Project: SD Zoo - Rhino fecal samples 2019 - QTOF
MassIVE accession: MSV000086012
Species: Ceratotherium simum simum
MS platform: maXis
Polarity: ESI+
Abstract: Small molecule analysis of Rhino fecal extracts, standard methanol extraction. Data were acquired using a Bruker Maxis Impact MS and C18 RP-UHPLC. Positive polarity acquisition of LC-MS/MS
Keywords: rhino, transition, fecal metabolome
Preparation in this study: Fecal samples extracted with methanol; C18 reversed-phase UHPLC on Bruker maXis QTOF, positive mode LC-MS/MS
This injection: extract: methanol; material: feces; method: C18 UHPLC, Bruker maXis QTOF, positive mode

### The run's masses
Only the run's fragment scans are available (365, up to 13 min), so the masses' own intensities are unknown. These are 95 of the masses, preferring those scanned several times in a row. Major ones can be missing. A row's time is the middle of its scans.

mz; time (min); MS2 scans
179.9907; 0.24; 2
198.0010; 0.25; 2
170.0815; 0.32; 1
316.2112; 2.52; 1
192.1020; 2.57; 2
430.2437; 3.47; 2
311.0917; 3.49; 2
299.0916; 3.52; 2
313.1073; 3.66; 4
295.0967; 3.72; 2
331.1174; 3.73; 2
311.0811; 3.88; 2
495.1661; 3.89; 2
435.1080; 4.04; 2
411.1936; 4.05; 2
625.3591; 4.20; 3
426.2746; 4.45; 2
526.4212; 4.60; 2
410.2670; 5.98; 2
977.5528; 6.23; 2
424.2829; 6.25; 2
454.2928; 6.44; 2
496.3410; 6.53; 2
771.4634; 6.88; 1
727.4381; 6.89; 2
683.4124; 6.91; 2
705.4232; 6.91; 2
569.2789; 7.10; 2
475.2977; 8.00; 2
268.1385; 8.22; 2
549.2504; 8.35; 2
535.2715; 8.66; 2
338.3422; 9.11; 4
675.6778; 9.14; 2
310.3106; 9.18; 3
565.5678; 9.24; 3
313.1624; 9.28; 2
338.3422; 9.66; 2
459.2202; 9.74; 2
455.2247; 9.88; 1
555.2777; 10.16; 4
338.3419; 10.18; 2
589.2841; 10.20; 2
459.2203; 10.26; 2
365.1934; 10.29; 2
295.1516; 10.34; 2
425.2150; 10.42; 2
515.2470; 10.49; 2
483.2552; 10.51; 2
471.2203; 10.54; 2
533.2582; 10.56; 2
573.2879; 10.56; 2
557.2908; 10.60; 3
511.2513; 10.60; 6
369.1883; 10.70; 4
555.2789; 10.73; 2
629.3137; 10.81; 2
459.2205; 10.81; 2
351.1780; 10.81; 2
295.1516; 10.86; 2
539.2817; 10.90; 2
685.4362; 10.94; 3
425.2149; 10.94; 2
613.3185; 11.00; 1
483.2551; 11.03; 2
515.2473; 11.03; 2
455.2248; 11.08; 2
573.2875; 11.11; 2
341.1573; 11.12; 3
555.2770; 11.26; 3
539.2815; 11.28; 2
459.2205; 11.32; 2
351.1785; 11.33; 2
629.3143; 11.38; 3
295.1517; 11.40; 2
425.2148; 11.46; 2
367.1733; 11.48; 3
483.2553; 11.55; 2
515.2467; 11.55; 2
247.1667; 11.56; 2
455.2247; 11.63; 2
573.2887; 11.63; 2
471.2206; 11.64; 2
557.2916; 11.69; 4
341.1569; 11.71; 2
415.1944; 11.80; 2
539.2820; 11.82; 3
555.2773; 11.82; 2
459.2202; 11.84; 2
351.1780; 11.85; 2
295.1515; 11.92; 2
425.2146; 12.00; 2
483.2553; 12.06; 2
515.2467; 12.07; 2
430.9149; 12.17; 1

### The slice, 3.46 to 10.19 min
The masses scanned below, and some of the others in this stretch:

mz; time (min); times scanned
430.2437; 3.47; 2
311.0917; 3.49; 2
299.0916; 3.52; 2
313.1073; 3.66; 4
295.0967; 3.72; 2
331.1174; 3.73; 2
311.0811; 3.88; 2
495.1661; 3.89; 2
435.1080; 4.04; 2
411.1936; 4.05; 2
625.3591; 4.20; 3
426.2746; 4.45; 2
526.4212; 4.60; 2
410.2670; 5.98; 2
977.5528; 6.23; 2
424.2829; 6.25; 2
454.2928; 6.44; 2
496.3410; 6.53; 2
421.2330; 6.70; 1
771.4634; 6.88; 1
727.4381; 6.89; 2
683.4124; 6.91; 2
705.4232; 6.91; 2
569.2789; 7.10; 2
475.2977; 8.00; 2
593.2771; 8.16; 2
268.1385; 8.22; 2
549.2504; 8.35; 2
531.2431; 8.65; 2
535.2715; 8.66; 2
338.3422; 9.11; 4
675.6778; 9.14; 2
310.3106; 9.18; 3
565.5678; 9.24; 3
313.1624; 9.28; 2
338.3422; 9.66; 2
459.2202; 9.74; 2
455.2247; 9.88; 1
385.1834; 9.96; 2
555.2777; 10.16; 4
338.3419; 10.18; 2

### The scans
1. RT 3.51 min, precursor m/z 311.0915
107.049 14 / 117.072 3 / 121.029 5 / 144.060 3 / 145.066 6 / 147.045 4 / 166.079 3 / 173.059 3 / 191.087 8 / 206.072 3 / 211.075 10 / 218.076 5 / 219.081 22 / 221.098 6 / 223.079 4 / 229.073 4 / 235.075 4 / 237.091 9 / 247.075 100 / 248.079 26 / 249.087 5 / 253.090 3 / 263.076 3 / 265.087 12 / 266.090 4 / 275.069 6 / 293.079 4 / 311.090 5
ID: Precursor loses CH2O2 to 265.087, CH2O2 + H2O to 247.075. C18H15O5+; most likely C18H14O5 as [M+H]+. No structure assigned.

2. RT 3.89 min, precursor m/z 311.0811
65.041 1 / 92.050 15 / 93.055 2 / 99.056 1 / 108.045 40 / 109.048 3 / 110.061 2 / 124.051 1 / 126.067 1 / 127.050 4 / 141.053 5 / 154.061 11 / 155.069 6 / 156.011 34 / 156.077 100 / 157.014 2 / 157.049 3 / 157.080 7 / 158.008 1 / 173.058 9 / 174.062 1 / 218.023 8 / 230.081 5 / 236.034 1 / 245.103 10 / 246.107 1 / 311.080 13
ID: [M+H]+ of C12H14N4O4S, probably Sulfadimethoxine, COc1cc(NS(=O)(=O)c2ccc(N)cc2)nc(OC)n1. Class: Benzene and substituted derivatives.
Chance of each structure for C12H14N4O4S [M+H]+:
0.79 Sulfadimethoxine, COc1cc(NS(=O)(=O)c2ccc(N)cc2)nc(OC)n1
0.09 sulphamoprine, COc1cc(OC)nc(NS(=O)(=O)c2ccc(N)cc2)n1
0.05 Sulfadoxine, COc1ncnc(NS(=O)(=O)c2ccc(N)cc2)c1OC
0.07 something else

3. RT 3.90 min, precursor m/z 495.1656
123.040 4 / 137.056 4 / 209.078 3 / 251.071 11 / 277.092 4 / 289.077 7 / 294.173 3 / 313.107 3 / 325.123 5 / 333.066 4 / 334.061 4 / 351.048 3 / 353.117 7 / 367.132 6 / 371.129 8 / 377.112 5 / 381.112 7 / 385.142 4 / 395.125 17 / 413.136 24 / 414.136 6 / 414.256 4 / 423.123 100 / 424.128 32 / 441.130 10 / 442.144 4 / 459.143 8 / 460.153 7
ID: Ion formula probably C27H27O9+.

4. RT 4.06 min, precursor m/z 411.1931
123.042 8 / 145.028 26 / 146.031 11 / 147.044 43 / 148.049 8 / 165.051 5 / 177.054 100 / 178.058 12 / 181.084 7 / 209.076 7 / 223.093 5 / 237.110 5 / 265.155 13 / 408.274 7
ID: [M+H]+ of C23H26N2O5, probably COc1cc(C=CC(=O)NCCCCNC(=O)C=Cc2ccc(O)cc2)ccc1O. Class: Cinnamic acids and derivatives.
Chance of each structure for C23H26N2O5 [M+H]+:
0.76 COc1cc(C=CC(=O)NCCCCNC(=O)C=Cc2ccc(O)cc2)ccc1O
0.24 something else

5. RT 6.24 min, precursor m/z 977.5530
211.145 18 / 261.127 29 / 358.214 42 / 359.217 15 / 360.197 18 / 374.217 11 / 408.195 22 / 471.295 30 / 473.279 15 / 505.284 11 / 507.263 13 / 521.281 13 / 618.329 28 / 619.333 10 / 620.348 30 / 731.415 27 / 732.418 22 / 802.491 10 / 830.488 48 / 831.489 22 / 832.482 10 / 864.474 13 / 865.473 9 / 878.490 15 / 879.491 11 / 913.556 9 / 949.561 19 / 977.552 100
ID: Precursor loses CO to 949.561. [M+H]+ of C51H76N8O9S; a weak lead is Cyclolinopeptide E, CCC(C)C1NC(=O)C(Cc2ccccc2)NC(=O)C(C(C)CC)NC(=O)C2CCCN2C(=O)C(Cc2ccccc2)NC(=O)C(C(C)C)NC(=O)C(C(C)CC)NC(=O)C(CC[S+](C)[O-])NC1=O or something close to it. Class: Carboxylic acids and derivatives.

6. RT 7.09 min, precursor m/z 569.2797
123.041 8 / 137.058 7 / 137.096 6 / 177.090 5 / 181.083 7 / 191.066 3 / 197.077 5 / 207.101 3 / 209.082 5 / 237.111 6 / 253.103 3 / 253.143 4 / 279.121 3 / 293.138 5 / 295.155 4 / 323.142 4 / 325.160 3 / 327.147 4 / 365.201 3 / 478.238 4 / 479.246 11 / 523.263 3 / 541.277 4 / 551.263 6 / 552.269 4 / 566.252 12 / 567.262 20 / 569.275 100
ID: Unassigned.

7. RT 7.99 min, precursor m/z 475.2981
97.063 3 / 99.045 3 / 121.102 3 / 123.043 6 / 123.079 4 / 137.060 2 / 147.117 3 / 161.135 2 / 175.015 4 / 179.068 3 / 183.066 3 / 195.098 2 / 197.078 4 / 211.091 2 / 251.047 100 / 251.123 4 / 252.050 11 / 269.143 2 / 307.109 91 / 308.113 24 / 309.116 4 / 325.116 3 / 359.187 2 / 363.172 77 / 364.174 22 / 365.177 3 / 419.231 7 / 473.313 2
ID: C28H44O4P+; most likely C28H43O4P as [M+H]+. No structure assigned. Class: Organic phosphoric acids and derivatives.

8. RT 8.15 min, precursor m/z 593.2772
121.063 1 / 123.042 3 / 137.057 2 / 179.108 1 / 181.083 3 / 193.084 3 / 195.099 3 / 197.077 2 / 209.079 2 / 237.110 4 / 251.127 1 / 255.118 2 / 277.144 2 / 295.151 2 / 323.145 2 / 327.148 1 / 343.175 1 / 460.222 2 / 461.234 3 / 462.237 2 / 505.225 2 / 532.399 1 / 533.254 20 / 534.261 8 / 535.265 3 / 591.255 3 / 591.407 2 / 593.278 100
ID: Precursor loses C2H4O2 to 533.254, C5H8O4 to 461.234. Ion formula probably C35H37N4O5+.

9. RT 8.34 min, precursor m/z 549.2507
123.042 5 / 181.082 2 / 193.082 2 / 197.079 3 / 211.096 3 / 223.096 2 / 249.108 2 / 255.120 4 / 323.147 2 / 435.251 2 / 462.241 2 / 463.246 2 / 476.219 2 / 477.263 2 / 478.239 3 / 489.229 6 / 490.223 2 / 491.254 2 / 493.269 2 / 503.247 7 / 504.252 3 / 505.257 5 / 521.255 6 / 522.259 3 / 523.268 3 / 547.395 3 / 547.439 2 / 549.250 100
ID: Precursor loses CO to 521.255, CH2O2 to 503.247, C2H4O2 to 489.229.

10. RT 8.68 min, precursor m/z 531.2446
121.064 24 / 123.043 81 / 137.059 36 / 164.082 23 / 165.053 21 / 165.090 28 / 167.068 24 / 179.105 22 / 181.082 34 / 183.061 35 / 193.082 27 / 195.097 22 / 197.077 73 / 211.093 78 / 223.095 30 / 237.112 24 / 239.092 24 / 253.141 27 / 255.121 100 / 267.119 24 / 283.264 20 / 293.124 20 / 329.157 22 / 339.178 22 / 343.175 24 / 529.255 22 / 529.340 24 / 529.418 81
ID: No confident match or formula.

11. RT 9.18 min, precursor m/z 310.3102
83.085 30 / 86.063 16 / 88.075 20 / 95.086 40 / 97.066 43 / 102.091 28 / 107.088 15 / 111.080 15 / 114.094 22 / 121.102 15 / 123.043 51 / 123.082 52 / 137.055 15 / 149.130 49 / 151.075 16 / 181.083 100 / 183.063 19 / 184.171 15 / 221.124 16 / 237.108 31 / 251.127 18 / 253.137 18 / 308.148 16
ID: Ion formula probably C20H40NO+. A better scan would help confirm this. Some main peaks are unassigned, so the spectrum may be mixed.

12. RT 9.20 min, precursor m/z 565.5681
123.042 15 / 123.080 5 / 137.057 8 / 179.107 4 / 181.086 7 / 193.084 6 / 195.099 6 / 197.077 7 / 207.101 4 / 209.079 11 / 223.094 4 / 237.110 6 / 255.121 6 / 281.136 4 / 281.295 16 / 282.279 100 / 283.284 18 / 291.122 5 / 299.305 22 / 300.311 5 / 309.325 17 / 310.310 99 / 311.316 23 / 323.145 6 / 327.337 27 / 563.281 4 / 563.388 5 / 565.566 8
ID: [M+H]+ of C36H72N2O2; probably N-[2-(hexadecanoylamino)ethyl]octadecanamide, CCCCCCCCCCCCCCCCCC(=O)NCCNC(=O)CCCCCCCCCCCCCCC or a near isomer.

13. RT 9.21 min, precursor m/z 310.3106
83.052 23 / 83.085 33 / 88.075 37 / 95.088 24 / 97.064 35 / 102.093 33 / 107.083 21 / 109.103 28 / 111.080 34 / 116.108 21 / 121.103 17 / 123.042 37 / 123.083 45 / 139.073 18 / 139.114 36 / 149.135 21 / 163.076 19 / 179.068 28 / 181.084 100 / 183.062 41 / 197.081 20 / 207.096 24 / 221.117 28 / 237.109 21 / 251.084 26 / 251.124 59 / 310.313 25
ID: Ion formula probably C20H40NO+. A better scan would help confirm this. Some main peaks are unassigned, so the spectrum may be mixed.

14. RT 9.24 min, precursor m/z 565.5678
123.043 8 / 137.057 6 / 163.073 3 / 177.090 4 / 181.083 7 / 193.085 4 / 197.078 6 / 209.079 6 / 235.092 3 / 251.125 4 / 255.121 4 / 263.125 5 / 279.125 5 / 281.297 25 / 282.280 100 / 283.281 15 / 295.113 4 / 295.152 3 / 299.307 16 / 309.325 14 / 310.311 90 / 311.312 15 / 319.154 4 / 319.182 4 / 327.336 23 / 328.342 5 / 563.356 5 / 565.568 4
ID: [M+H]+ of C36H72N2O2; probably N-[2-(hexadecanoylamino)ethyl]octadecanamide, CCCCCCCCCCCCCCCCCC(=O)NCCNC(=O)CCCCCCCCCCCCCCC or a near isomer.

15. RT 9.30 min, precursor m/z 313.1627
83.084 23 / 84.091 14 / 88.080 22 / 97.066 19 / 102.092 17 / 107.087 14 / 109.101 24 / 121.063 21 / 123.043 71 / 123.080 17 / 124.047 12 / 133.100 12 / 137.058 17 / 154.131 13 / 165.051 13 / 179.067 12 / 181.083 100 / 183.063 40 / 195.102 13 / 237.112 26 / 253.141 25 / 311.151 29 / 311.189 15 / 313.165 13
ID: Precursor loses C2H4O2 to 253.141, C6H12O6 to 133.100. C14H26NaO6+; most likely C14H26O6 as [M+Na]+. No structure assigned.

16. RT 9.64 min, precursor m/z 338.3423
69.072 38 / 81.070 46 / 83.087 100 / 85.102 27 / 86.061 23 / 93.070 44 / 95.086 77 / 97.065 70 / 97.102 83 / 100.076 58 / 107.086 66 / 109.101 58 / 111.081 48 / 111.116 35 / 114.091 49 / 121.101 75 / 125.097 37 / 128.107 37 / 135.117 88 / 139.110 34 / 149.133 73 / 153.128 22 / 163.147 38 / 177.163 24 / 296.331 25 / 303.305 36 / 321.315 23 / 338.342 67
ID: Precursor loses NH3 to 321.315, H2O + NH3 to 303.305, C2H2O to 296.331. C22H44NO+; most likely C22H43NO as [M+H]+. No structure assigned. Class: Fatty Acyls.

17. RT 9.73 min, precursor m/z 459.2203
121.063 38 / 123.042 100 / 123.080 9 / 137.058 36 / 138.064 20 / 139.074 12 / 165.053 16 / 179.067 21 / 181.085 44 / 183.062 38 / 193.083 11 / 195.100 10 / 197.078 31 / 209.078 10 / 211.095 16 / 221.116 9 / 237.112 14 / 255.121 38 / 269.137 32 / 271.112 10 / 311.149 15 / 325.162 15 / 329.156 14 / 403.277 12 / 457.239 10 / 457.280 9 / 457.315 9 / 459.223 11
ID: Ion formula probably C20H36NaO10+. This ion alone may not settle the call.

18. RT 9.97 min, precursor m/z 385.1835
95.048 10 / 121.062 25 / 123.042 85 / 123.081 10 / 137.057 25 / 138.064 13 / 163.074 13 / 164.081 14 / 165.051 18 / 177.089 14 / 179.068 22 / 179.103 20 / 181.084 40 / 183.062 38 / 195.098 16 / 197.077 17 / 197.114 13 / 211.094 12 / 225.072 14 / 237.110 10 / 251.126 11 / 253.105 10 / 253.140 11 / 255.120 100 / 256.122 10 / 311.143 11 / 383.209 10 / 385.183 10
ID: Precursor loses C5H8O4 to 253.140. Ion formula probably C17H30NaO8+.

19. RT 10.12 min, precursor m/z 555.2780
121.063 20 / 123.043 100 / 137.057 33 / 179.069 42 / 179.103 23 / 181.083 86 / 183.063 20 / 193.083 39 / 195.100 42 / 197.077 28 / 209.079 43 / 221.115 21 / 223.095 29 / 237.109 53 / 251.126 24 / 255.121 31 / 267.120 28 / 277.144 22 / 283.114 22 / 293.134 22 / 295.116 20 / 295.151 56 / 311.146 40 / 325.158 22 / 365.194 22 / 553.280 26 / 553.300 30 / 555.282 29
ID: Candidate ion formulas, none certain: C26H44NaO11+, score 0.12.

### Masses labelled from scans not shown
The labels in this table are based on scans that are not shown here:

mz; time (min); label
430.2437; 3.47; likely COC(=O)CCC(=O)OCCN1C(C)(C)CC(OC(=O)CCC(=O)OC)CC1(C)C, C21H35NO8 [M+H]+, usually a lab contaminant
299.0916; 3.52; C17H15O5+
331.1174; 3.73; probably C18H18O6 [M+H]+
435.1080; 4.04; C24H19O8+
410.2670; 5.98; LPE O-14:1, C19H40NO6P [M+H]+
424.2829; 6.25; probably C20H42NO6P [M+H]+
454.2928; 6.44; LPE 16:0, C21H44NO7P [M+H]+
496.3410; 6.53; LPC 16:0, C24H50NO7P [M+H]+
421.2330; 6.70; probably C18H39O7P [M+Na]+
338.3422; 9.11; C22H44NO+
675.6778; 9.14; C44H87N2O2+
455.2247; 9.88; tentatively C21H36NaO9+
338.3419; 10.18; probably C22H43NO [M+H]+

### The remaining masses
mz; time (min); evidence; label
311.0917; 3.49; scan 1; probably C18H14O5 [M+H]+
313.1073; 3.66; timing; probably [M+H-H2O]+ of the molecule that gives 331.1174 (C18H18O6)
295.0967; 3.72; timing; probably [M+H-2H2O]+ of the molecule that gives 331.1174 (C18H18O6)
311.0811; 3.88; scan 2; likely Sulfadimethoxine, C12H14N4O4S [M+H]+, often an added standard
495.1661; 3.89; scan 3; tentatively C27H27O9+
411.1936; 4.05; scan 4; likely COc1cc(C=CC(=O)NCCCCNC(=O)C=Cc2ccc(O)cc2)ccc1O, C23H26N2O5 [M+H]+
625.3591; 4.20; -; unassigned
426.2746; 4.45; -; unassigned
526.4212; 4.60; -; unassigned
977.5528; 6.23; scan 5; tentatively Cyclolinopeptide E or an isomer, C51H76N8O9S [M+H]+
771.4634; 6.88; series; likely an ethoxylated polymer, one of a series 44.026 Da apart in neutral mass
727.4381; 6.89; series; likely an ethoxylated polymer, one of a series 44.026 Da apart in neutral mass
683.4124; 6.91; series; likely an ethoxylated polymer, one of a series 44.026 Da apart in neutral mass
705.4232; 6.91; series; likely an ethoxylated polymer, one of a series 44.026 Da apart in neutral mass
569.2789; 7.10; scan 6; unassigned
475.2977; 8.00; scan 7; probably C28H43O4P [M+H]+
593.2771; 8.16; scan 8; tentatively C35H37N4O5+
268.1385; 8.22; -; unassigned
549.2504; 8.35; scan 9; unassigned
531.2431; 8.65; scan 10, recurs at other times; unassigned (perhaps background, or a peak's tail)
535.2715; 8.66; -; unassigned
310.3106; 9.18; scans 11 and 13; tentatively C20H40NO+ (the spectrum may be mixed)
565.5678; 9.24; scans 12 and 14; likely N-[2-(hexadecanoylamino)ethyl]octadecanamide or an isomer, C36H72N2O2 [M+H]+, usually a lab contaminant
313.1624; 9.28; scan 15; probably C14H26O6 [M+Na]+
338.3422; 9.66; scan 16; probably C22H43NO [M+H]+
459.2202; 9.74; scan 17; tentatively C20H36NaO10+
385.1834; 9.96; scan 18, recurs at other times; tentatively C17H30NaO8+ (perhaps background, or a peak's tail)
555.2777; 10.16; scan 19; unassigned

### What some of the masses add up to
- At 3.73 min, 3 masses probably come from one molecule, C18H18O6: 331.1174 [M+H]+, 313.1073 [M+H-H2O]+ and 295.0967 [M+H-2H2O]+.